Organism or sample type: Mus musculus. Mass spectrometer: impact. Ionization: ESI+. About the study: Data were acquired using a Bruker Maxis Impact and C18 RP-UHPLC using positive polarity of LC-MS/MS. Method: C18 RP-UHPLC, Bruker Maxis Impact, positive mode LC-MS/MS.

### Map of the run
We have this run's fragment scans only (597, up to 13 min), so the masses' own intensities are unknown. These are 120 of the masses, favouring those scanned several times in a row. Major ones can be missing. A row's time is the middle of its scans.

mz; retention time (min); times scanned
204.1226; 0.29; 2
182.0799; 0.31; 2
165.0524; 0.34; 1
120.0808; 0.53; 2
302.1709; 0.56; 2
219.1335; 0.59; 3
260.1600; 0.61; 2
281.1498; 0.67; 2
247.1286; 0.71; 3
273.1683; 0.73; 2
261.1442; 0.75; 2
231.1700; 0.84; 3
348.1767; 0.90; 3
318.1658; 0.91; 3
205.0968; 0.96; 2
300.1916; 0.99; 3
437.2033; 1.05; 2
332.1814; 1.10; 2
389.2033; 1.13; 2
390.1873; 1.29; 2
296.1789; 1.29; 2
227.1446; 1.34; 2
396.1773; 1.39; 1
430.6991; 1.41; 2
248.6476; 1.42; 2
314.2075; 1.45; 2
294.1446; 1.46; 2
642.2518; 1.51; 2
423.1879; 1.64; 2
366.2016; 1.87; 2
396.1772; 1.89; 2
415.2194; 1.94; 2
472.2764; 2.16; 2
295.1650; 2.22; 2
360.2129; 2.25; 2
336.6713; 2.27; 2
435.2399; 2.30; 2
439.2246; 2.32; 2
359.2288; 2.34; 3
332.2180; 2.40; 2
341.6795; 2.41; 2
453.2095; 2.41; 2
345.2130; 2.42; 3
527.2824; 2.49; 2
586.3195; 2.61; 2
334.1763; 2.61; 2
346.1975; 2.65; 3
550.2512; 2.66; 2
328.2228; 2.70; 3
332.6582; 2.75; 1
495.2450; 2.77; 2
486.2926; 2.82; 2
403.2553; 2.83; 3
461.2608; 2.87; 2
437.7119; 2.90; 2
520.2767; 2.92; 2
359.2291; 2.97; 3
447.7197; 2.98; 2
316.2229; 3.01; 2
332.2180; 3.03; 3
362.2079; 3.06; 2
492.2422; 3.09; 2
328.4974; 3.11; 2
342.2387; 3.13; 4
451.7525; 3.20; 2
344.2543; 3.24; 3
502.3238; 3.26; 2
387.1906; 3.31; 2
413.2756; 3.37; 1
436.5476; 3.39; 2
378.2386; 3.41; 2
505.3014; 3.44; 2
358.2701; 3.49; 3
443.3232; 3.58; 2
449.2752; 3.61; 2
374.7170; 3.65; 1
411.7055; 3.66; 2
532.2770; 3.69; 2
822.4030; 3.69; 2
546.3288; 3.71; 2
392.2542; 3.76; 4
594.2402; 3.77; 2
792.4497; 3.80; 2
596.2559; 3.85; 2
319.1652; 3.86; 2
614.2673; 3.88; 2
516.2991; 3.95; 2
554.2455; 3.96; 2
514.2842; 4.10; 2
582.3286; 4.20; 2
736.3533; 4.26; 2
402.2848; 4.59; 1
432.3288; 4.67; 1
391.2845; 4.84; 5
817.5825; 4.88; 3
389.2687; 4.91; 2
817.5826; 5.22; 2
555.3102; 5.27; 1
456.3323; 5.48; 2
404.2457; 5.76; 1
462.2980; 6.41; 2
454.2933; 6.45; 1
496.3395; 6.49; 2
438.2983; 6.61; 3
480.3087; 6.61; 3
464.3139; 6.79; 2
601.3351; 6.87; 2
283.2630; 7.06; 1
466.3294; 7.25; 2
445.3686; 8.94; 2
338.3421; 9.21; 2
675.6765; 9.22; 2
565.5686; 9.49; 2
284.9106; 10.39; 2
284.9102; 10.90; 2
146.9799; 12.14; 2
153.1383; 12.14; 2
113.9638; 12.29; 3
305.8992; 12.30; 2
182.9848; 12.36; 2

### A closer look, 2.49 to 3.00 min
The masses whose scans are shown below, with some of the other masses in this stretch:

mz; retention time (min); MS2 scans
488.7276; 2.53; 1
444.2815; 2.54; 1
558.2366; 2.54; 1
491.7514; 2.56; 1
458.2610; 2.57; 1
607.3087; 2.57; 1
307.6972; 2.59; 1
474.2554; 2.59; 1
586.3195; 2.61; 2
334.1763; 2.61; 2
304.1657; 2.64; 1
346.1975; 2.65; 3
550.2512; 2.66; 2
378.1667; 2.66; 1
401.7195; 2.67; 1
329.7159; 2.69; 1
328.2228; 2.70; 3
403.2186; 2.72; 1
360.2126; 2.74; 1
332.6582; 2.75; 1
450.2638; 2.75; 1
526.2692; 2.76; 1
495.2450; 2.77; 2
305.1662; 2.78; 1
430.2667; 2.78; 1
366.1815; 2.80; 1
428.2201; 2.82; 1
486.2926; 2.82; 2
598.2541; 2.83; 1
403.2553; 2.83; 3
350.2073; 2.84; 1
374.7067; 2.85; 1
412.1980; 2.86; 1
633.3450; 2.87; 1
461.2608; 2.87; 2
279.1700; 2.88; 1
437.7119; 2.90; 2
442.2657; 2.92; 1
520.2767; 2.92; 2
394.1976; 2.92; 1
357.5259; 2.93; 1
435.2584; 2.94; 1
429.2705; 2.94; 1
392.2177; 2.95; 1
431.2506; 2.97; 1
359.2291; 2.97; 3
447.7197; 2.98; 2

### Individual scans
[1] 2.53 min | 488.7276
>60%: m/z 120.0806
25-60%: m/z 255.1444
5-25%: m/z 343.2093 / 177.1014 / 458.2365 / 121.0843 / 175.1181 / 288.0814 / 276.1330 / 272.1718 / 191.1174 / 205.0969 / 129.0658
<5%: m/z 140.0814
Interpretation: Fragments with one fitting formula: 129.0658 C5H9N2O2+. Formula: undetermined. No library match.

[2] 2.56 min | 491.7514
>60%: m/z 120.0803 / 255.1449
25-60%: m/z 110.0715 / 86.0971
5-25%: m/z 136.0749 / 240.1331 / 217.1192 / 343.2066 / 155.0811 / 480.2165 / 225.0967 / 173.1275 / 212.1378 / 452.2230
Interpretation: Fragments with one fitting formula: 155.0811 C7H11N2O2+. Formula: undetermined. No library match.

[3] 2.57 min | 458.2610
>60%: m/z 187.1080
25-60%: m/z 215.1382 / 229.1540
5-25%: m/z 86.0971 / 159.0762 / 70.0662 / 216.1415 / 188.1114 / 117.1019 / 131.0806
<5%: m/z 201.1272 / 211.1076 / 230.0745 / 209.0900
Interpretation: Fragments with one fitting formula: 159.0762 C6H11N2O3+, 117.1019 C5H13N2O+. Formula: undetermined. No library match.

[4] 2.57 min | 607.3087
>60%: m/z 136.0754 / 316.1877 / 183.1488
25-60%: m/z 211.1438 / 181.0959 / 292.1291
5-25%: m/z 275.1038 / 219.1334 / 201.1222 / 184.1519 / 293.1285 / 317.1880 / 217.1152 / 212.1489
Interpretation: C28H43N6O9+; most likely C28H42N6O9 as [M+H]+. No structure assigned. Likely class: Polypeptides.
Candidates for C28H42N6O9 [M+H]+, with the chance of each:
- CC(C)CC(NC(=O)C1CCCN1C(=O)C(CCC(N)=O)NC(=O)C(N)Cc1ccc(O)cc1)C(=O)NC(CO)C(=O)O (in silico): 8%
- CCC(C)C(NC(=O)C1CCCN1C(=O)C(CCC(N)=O)NC(=O)C(N)Cc1ccc(O)cc1)C(=O)NC(CO)C(=O)O (in silico): 5%
- not listed: 87%
Annotated peaks:
- 136.0754 C8H10NO+
- 183.1488 C10H19N2O+
- 211.1438 C11H19N2O2+
- 219.1334 C9H19N2O4+
- 275.1038 C15H11N6+
- 292.1291 C14H18N3O4+
- 293.1285 C18H17N2O2+

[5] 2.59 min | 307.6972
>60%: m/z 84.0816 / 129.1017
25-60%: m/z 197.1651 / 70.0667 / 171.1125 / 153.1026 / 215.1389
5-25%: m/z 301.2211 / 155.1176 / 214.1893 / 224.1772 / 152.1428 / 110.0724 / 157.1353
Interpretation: Formula: undetermined. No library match.

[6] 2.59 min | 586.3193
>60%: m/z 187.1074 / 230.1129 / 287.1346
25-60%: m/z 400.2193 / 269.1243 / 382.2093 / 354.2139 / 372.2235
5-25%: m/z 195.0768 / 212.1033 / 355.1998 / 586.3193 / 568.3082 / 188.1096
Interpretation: C25H44N7O9+; most likely C25H43N7O9 as [M+H]+. No structure assigned.
Annotated peaks:
- 187.1074 C8H15N2O3+
- 195.0768 C9H11N2O3+
- 212.1033 C9H14N3O3+
- 230.1129 C9H16N3O4+
- 269.1243 C11H17N4O4+
- 287.1346 C11H19N4O5+
- 354.2139 C16H28N5O4+
- 355.1998 C18H29NO6+•
- 400.2193 C17H30N5O6+
- 568.3082 C25H42N7O8+
- 586.3193 precursor

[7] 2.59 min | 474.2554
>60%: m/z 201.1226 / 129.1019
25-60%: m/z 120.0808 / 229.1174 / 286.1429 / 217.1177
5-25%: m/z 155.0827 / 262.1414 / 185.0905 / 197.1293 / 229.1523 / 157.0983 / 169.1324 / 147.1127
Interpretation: C20H36N5O8+; most likely C20H35N5O8 as [M+H]+. No structure assigned. Likely class: Polypeptides. A better scan would help confirm this.
Annotated peaks:
- 129.1019 C6H13N2O+
- 147.1127 C6H15N2O2+
- 185.0905 C6H11N5O2+•
- 201.1226 C9H17N2O3+
- 217.1177 C9H17N2O4+
- 229.1174 C10H17N2O4+
- 286.1429 C17H20NO3+

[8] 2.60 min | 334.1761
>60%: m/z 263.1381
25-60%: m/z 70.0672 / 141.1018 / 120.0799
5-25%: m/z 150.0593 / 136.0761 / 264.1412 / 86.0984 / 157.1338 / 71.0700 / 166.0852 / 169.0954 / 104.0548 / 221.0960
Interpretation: [M+H]+ of C17H23N3O4; probably Ala-Pro-Phe, CC(N)C(=O)N1CCCC1C(=O)NC(Cc1ccccc1)C(=O)O or a near isomer. Likely class: Polypeptides.
Annotated peaks:
- 136.0761 C8H10NO+
- 141.1018 C7H13N2O+
- 157.1338 C8H17N2O+
- 166.0852 C9H12NO2+
- 221.0960 C16H13O+
- 263.1381 C14H19N2O3+

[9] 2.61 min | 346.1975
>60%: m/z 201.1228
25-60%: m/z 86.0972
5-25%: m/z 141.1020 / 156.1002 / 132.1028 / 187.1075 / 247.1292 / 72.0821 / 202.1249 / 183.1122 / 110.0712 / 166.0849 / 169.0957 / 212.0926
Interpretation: C15H28N3O6+; most likely C15H27N3O6 as [M+H]+. No structure assigned. A better scan would help confirm this.
Annotated peaks:
- 86.0972 C5H12N+
- 110.0712 C5H8N3+
- 141.1020 C7H13N2O+
- 183.1122 C9H15N2O2+
- 187.1075 C8H15N2O3+
- 201.1228 C9H17N2O3+
- 247.1292 C10H19N2O5+

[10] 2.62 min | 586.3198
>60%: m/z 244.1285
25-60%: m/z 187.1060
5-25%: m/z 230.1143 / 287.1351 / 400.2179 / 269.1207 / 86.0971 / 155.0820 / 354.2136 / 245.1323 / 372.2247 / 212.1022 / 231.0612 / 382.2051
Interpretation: Best ion formula, uncertain: C25H44N7O9+.
Candidates for C25H43N7O9 [M+H]+, with the chance of each:
- CC(C)CC(NC(=O)C(NC(=O)C(N)CCC(N)=O)C(C)O)C(=O)NCC(=O)NC(C)C(=O)N1CCCC1C(=O)O: 7%
- CCC(C)C(N)C(=O)NC(C(=O)NCC(=O)NC(C)C(=O)N1CCCC1C(=O)NC(CCC(N)=O)C(=O)O)C(C)O (in silico): 4%
- CCC(C)C(NC(=O)C(N)C(C)O)C(=O)NC(CCC(N)=O)C(=O)N1CCCC1C(=O)NC(CCC(N)=O)C(=O)O (in silico): 3%
- not listed: 86%
Annotated peaks:
- 86.0971 C5H12N+
- 155.0820 C7H11N2O2+
- 212.1022 C9H14N3O3+
- 230.1143 C10H12N7+
- 231.0612 C8H11N2O6+
- 244.1285 C10H18N3O4+
- 269.1207 C6H17N6O6+
- 287.1351 C11H19N4O5+
- 354.2136 C16H28N5O4+
- 372.2247 C16H30N5O5+
- 400.2179 C17H30N5O6+

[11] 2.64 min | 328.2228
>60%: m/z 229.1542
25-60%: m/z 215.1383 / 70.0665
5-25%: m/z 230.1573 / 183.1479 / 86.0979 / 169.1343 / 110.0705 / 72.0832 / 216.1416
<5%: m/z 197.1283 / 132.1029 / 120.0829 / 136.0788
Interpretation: C16H30N3O4+; most likely C16H29N3O4 as [M+H]+. No structure assigned. A better scan would help confirm this.
Candidates for C16H29N3O4 [M+H]+, with the chance of each:
- Leu-Pro-Val, CC(C)CC(N)C(=O)N1CCCC1C(=O)NC(C(=O)O)C(C)C: 25%
- Ile-Pro-Val, CCC(C)C(N)C(=O)N1CCCC1C(=O)NC(C(=O)O)C(C)C: 20%
- not listed: 55%
Annotated peaks:
- 110.0705 C5H8N3+
- 169.1343 C9H17N2O+
- 215.1383 C10H19N2O3+
- 229.1542 C11H21N2O3+

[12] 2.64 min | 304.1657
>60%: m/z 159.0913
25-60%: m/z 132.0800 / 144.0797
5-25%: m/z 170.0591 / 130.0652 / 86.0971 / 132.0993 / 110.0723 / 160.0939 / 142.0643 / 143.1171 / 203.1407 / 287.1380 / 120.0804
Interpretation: [M+H]+ of C16H21N3O3; probably tryptophylvaline, CC(C)C(NC(=O)C(N)Cc1c[nH]c2ccccc12)C(=O)O or a near isomer.
Annotated peaks:
- 86.0971 C5H12N+
- 130.0652 C9H8N+
- 132.0800 C9H10N+
- 142.0643 C10H8N+
- 143.1171 C7H15N2O+
- 144.0797 C10H10N+
- 159.0913 C10H11N2+
- 170.0591 C11H8NO+
- 287.1380 C16H19N2O3+

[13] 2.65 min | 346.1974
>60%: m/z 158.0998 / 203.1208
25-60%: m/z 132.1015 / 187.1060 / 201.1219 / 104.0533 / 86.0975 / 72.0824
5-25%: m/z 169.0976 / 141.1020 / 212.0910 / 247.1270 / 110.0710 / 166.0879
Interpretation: Best ion formula, uncertain: C15H28N3O6+. A better scan would help confirm this.

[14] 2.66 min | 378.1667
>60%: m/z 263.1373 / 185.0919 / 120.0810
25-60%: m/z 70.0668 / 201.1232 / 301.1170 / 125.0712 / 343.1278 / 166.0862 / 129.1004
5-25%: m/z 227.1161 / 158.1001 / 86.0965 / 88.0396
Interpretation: C18H24N3O6+; most likely C18H23N3O6 as [M+H]+. No structure assigned. Likely class: Polypeptides.
Candidates for C18H23N3O6 [M+H]+, with the chance of each:
- Asp-Pro-Phe, NC(CC(=O)O)C(=O)N1CCCC1C(=O)NC(Cc1ccccc1)C(=O)O: 53%
- not listed: 47%
Annotated peaks:
- 86.0965 C5H12N+
- 88.0396 C3H6NO2+
- 125.0712 C6H9N2O+
- 166.0862 C9H12NO2+
- 185.0919 C8H13N2O3+
- 201.1232 C9H17N2O3+
- 301.1170 C16H17N2O4+
- 343.1278 C18H19N2O5+

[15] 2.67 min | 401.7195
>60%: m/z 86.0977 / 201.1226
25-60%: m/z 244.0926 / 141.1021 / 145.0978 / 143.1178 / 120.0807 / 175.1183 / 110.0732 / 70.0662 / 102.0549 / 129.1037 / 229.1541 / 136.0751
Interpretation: Fragments with one fitting formula: 143.1178 C7H15N2O+, 141.1021 C7H13N2O+, 102.0549 C4H8NO2+. Formula: undetermined. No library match.

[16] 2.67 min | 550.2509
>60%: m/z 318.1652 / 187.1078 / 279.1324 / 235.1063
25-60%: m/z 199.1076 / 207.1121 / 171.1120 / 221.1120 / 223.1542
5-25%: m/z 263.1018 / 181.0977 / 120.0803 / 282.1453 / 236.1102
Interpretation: C25H36N5O9+; most likely C25H35N5O9 as [M+H]+. No structure assigned. Likely class: Polypeptides. A better scan would help confirm this.
Candidates for C25H35N5O9 [M+H]+, with the chance of each:
- CC(NC(=O)C1CCCN1C(=O)C(NC(=O)C(Cc1ccccc1)NC(=O)C(N)CC(=O)O)C(C)O)C(=O)O (in silico): 19%
- not listed: 81%
Annotated peaks:
- 171.1120 C8H15N2O2+
- 181.0977 C9H13N2O2+
- 187.1078 C8H15N2O3+
- 199.1076 C9H15N2O3+
- 207.1121 C11H15N2O2+
- 235.1063 C10H13N5O2+•
- 263.1018 C13H15N2O4+
- 282.1453 C13H20N3O4+
- 318.1652 C13H24N3O6+

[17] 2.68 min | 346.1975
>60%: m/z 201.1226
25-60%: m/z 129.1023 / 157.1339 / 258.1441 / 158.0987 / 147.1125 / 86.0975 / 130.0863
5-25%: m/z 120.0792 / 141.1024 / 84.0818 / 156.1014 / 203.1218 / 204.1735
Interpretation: C15H28N3O6+; most likely C15H27N3O6 as [M+H]+. No structure assigned.
Candidates for C15H27N3O6 [M+H]+, with the chance of each:
- Leu-Asp-Val, CC(C)CC(N)C(=O)NC(CC(=O)O)C(=O)NC(C(=O)O)C(C)C: 12%
- Asp-Ile-Val, CCC(C)C(NC(=O)C(N)CC(=O)O)C(=O)NC(C(=O)O)C(C)C: 10%
- Asp-Leu-Val, CC(C)CC(NC(=O)C(N)CC(=O)O)C(=O)NC(C(=O)O)C(C)C: 8%
- CCCC(=O)NC(CCC(=O)O)C(=O)NC(CCCCN)C(=O)O (in silico): 4%
- not listed: 66%
Annotated peaks:
- 129.1023 C6H13N2O+
- 130.0863 C6H12NO2+
- 141.1024 C7H13N2O+
- 147.1125 C6H15N2O2+
- 156.1014 C8H14NO2+
- 157.1339 C8H17N2O+
- 201.1226 C9H17N2O3+
- 204.1735 C14H22N+
- 258.1441 C11H20N3O4+

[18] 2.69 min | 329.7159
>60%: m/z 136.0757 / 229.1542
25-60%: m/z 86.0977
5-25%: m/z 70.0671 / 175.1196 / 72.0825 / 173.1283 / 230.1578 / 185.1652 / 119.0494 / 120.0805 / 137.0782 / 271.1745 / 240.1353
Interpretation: Formula: undetermined. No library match.

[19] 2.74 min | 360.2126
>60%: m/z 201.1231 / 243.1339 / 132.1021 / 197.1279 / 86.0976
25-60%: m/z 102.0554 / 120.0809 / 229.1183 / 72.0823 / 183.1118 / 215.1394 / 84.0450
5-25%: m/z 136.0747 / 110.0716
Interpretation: C16H30N3O6+; most likely C16H29N3O6 as [M+H]+. No structure assigned.
Candidates for C16H29N3O6 [M+H]+, with the chance of each:
- Val-Glu-Leu, CC(C)CC(NC(=O)C(CCC(=O)O)NC(=O)C(N)C(C)C)C(=O)O: 11%
- Glu-Leu-Val, CC(C)CC(NC(=O)C(N)CCC(=O)O)C(=O)NC(C(=O)O)C(C)C: 6%
- Val-Glu-Ile, CCC(C)C(NC(=O)C(CCC(=O)O)NC(=O)C(N)C(C)C)C(=O)O: 6%
- Glu-Val-Leu, CC(C)CC(NC(=O)C(NC(=O)C(N)CCC(=O)O)C(C)C)C(=O)O: 4%
- Glu-Ile-Val, CCC(C)C(NC(=O)C(N)CCC(=O)O)C(=O)NC(C(=O)O)C(C)C: 3%
- not listed: 70%
Annotated peaks:
- 84.0450 C4H6NO+
- 102.0554 C4H8NO2+
- 110.0716 C5H8N3+
- 132.1021 C6H14NO2+
- 136.0747 C8H10NO+
- 183.1118 C9H15N2O2+
- 197.1279 C10H17N2O2+
- 201.1231 C9H17N2O3+
- 215.1394 C10H19N2O3+
- 229.1183 C10H17N2O4+
- 243.1339 C11H19N2O4+

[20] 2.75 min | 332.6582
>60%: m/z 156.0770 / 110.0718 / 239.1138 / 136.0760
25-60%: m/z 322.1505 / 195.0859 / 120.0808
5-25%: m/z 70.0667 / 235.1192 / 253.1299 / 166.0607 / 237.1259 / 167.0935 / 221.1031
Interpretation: Formula: undetermined. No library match.

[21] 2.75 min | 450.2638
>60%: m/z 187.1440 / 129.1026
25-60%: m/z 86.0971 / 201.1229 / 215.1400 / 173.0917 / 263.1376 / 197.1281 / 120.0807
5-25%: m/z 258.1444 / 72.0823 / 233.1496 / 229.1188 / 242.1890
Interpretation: Best ion formula, uncertain: C21H41NO7P+. The call may need more than this one scan. Some main peaks are unassigned, so the spectrum may be mixed.

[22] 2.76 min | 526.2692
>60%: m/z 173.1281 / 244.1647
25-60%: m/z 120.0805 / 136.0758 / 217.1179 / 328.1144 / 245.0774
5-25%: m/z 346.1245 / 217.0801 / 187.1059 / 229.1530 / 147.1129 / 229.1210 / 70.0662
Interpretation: Fragments with one fitting formula: 173.1281 C8H17N2O2+, 147.1129 C6H15N2O2+, 136.0758 C8H10NO+. Often a marker: 136.0758 (tyrosine immonium); isomers are possible. Formula: undetermined. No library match.

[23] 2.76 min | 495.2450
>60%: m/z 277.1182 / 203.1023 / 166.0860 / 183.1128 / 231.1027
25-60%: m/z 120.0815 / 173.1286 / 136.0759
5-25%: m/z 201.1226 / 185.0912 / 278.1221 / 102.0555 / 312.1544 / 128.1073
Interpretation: C23H35N4O8+; most likely C23H34N4O8 as [M+H]+. No structure assigned.
Candidates for C23H34N4O8 [M+H]+, with the chance of each:
- CC(C)C(N)C(=O)NC(C(=O)NC(CCC(=O)O)C(=O)NC(Cc1ccccc1)C(=O)O)C(C)O (in silico): 17%
- not listed: 83%
Annotated peaks:
- 102.0555 C4H8NO2+
- 128.1073 C7H14NO+
- 136.0759 C8H10NO+
- 166.0860 C9H12NO2+
- 173.1286 C8H17N2O2+
- 183.1128 C9H15N2O2+
- 185.0912 C8H13N2O3+
- 201.1226 C9H17N2O3+
- 203.1023 C8H15N2O4+
- 277.1182 C14H17N2O4+
- 312.1544 C14H22N3O5+

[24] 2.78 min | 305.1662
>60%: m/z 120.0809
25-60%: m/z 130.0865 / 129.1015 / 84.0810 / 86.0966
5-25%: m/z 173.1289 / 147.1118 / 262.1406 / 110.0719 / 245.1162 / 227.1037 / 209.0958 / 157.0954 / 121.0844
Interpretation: Fragments with one fitting formula: 130.0865 C6H12NO2+, 86.0966 C5H12N+, 84.0810 C5H10N+. Often a marker: 86.0966 (leucine or isoleucine immonium), 84.0810 (lysine or pipecolate immonium); isomers are possible. Formula: undetermined. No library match.

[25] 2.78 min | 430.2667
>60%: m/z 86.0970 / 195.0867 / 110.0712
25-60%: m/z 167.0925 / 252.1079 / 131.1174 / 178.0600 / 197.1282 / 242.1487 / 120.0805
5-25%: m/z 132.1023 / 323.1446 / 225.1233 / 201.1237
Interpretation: Fragments with one fitting formula: 167.0925 C7H11N4O+, 132.1023 C6H14NO2+, 131.1174 C6H15N2O+, 110.0712 C5H8N3+, 86.0970 C5H12N+. Often a marker: 110.0712 (histidine immonium), 86.0970 (leucine or isoleucine immonium); isomers are possible. Formula: undetermined. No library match.

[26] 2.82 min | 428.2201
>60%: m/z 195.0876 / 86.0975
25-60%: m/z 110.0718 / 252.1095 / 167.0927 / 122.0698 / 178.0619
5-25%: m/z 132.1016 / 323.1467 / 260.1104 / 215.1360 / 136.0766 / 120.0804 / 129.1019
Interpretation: Fragments with one fitting formula: 167.0927 C7H11N4O+, 132.1016 C6H14NO2+, 129.1019 C6H13N2O+. Formula: undetermined. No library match.

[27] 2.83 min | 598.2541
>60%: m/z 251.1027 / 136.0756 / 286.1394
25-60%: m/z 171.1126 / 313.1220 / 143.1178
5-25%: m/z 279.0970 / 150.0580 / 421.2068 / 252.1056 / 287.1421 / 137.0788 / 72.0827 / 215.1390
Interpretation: C26H40N5O9S+; most likely C26H39N5O9S as [M+H]+. No structure assigned. Likely class: Polypeptides.
Candidates for C26H39N5O9S [M+H]+, with the chance of each:
- CSCCC(NC(=O)C(Cc1ccc(O)cc1)NC(=O)C(CC(=O)O)NC(=O)C(C)NC(=O)C(N)C(C)C)C(=O)O (in silico): 16%
- not listed: 84%
Annotated peaks:
- 136.0756 C8H10NO+
- 143.1178 C7H15N2O+
- 150.0580 C5H12NO2S+
- 171.1126 C8H15N2O2+
- 215.1390 C10H19N2O3+
- 251.1027 C12H15N2O4+
- 279.0970 C13H15N2O5+
- 286.1394 C12H20N3O5+

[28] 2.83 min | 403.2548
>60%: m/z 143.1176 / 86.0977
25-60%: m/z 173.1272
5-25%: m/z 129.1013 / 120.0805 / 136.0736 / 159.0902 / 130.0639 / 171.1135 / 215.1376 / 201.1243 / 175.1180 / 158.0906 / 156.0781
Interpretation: C18H35N4O6+; most likely C18H34N4O6 as [M+H]+. No structure assigned. Likely class: Polypeptides. A better scan would help confirm this.
Candidates for C18H34N4O6 [M+H]+, with the chance of each:
- CC(C)CC(NC(=O)C(C)N)C(=O)NC(C(=O)NC(C(=O)O)C(C)C)C(C)O (in silico): 7%
- CCC(C)C(NC(=O)C(C)N)C(=O)NC(C(=O)NC(C(=O)O)C(C)C)C(C)O (in silico): 3%
- not listed: 90%
Annotated peaks:
- 129.1013 C6H13N2O+
- 143.1176 C7H15N2O+
- 171.1135 C8H15N2O2+
- 175.1180 C6H15N4O2+

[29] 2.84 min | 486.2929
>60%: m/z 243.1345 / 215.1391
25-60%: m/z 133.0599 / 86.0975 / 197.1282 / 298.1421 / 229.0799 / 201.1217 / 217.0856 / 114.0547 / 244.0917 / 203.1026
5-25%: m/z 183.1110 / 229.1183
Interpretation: C22H40N5O7+; most likely C22H39N5O7 as [M+H]+. No structure assigned. A better scan would help confirm this.
Candidates for C22H39N5O7 [M+H]+, with the chance of each:
- CC(C)CC(N)C(=O)NC(C)C(=O)NC(CO)C(=O)N1CCCC1C(=O)NC(C(=O)O)C(C)C (in silico): 8%
- CC(C)CC(NC(=O)C(C)N)C(=O)NC(CO)C(=O)N1CCCC1C(=O)NC(C(=O)O)C(C)C (in silico): 3%
- not listed: 89%
Annotated peaks:
- 114.0547 C5H8NO2+
- 133.0599 C4H9N2O3+
- 183.1110 C7H13N5O+•
- 197.1282 C10H17N2O2+
- 203.1026 C8H15N2O4+
- 215.1391 C10H19N2O3+
- 217.0856 C13H13O3+
- 229.0799 C7H11N5O4+•
- 229.1183 C10H17N2O4+
- 243.1345 C11H19N2O4+
- 244.0917 C9H14N3O5+

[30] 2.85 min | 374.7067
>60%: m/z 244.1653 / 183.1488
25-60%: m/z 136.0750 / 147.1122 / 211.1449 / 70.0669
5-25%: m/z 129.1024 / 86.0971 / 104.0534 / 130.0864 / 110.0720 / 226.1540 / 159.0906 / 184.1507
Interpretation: Fragments with one fitting formula: 147.1122 C6H15N2O2+, 130.0864 C6H12NO2+, 129.1024 C6H13N2O+. Formula: undetermined. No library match.

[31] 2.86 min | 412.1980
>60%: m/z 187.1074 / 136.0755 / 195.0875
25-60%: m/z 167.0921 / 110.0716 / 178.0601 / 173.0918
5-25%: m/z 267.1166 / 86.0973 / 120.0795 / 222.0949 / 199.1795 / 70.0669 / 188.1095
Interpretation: Fragments with one fitting formula: 173.0918 C7H13N2O3+, 136.0755 C8H10NO+. Often a marker: 136.0755 (tyrosine immonium); isomers are possible. Formula: undetermined. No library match.

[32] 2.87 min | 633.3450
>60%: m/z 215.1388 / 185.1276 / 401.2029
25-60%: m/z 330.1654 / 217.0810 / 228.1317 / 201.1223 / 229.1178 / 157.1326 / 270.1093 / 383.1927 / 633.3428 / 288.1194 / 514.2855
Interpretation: C27H49N6O11+; most likely C27H48N6O11 as [M+H]+. No structure assigned.
Annotated peaks:
- 157.1326 C8H17N2O+
- 185.1276 C9H17N2O2+
- 201.1223 C9H17N2O3+
- 215.1388 C10H19N2O3+
- 217.0810 C8H13N2O5+
- 228.1317 C8H16N6O2+•
- 229.1178 C10H17N2O4+
- 270.1093 C13H18O6+•
- 288.1194 C11H18N3O6+
- 330.1654 C14H24N3O6+
- 383.1927 C17H27N4O6+
- 514.2855 C23H40N5O8+
- 633.3428 precursor

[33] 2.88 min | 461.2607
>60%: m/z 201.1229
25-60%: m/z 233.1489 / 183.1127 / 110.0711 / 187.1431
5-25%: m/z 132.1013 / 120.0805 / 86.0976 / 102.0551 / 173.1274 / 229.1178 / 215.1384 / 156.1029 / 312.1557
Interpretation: C20H37N4O8+; most likely C20H36N4O8 as [M+H]+. No structure assigned.
Candidates for C20H36N4O8 [M+H]+, with the chance of each:
- CC(C)CC(NC(=O)C(NC(=O)C(NC(=O)C(N)CCC(=O)O)C(C)C)C(C)O)C(=O)O (in silico): 8%
- CCC(C)C(NC(=O)C(NC(=O)C(NC(=O)C(N)CCC(=O)O)C(C)C)C(C)O)C(=O)O (in silico): 5%
- not listed: 87%
Annotated peaks:
- 102.0551 C4H8NO2+
- 110.0711 C5H8N3+
- 132.1013 C6H14NO2+
- 173.1274 C8H17N2O2+
- 183.1127 C9H15N2O2+
- 187.1431 C9H19N2O2+
- 201.1229 C9H17N2O3+
- 215.1384 C10H19N2O3+
- 229.1178 C10H17N2O4+
- 233.1489 C10H21N2O4+
- 312.1557 C14H22N3O5+

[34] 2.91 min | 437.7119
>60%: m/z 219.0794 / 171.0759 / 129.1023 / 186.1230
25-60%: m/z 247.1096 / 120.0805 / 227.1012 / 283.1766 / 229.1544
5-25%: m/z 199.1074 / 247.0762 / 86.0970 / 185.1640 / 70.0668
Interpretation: Fragments with one fitting formula: 171.0759 C7H11N2O3+, 129.1023 C6H13N2O+. Formula: undetermined. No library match.

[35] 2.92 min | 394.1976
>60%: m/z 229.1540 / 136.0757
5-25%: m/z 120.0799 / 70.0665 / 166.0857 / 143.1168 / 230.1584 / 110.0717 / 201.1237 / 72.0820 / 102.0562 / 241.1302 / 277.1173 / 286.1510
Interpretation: C19H28N3O6+; most likely C19H27N3O6 as [M+H]+. No structure assigned.
Annotated peaks:
- 110.0717 C5H8N3+
- 136.0757 C8H10NO+
- 143.1168 C7H15N2O+
- 166.0857 C9H12NO2+
- 201.1237 C9H17N2O3+
- 229.1540 C11H21N2O3+
- 277.1173 C14H17N2O4+

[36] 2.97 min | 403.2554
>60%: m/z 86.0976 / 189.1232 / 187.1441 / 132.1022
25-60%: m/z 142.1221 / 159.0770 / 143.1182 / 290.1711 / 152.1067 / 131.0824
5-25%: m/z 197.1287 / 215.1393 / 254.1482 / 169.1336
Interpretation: C18H35N4O6+; most likely C18H34N4O6 as [M+H]+. No structure assigned.
Annotated peaks:
- 132.1022 C6H14NO2+
- 142.1221 C8H16NO+
- 143.1182 C7H15N2O+
- 152.1067 C9H14NO+
- 159.0770 C6H11N2O3+
- 169.1336 C9H17N2O+
- 187.1441 C9H19N2O2+
- 189.1232 C8H17N2O3+
- 197.1287 C10H17N2O2+
- 215.1393 C10H19N2O3+
- 290.1711 C12H24N3O5+

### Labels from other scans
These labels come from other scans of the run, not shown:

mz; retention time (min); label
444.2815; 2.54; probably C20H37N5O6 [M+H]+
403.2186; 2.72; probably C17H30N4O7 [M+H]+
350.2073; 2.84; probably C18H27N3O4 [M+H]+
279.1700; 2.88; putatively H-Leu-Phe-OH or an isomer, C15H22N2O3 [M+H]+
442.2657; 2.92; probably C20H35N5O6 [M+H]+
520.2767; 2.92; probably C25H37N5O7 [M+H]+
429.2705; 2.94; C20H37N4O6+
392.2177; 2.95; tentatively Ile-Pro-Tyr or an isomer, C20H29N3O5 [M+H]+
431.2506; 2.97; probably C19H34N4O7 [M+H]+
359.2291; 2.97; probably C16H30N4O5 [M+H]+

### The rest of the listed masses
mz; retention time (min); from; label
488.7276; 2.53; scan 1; not assigned
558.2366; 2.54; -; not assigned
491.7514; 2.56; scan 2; not assigned
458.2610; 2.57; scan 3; not assigned
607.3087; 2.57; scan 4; probably C28H42N6O9 [M+H]+
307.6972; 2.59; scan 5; not assigned
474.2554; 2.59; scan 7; probably C20H35N5O8 [M+H]+
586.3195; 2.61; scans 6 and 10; probably C25H43N7O9 [M+H]+
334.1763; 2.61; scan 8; likely Ala-Pro-Phe or an isomer, C17H23N3O4 [M+H]+
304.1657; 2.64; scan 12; likely tryptophylvaline or an isomer, C16H21N3O3 [M+H]+
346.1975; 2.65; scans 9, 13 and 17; probably C15H27N3O6 [M+H]+
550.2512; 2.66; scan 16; probably C25H35N5O9 [M+H]+
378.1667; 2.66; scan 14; probably C18H23N3O6 [M+H]+
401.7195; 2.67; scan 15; not assigned
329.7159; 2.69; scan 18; not assigned
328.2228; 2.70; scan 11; probably C16H29N3O4 [M+H]+
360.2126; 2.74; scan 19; probably C16H29N3O6 [M+H]+
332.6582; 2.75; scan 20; not assigned
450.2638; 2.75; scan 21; tentatively C21H41NO7P+ (the spectrum may be mixed)
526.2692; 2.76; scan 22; not assigned
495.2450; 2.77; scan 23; probably C23H34N4O8 [M+H]+
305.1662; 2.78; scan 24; not assigned
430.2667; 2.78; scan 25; not assigned
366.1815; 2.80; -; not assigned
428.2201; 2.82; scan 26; not assigned
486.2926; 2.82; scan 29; probably C22H39N5O7 [M+H]+
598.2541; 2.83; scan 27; probably C26H39N5O9S [M+H]+
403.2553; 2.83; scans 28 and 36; probably C18H34N4O6 [M+H]+
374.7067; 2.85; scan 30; not assigned
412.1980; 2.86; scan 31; not assigned
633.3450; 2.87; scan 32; probably C27H48N6O11 [M+H]+
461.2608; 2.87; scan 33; probably C20H36N4O8 [M+H]+
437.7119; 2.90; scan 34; not assigned
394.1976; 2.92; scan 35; probably C19H27N3O6 [M+H]+
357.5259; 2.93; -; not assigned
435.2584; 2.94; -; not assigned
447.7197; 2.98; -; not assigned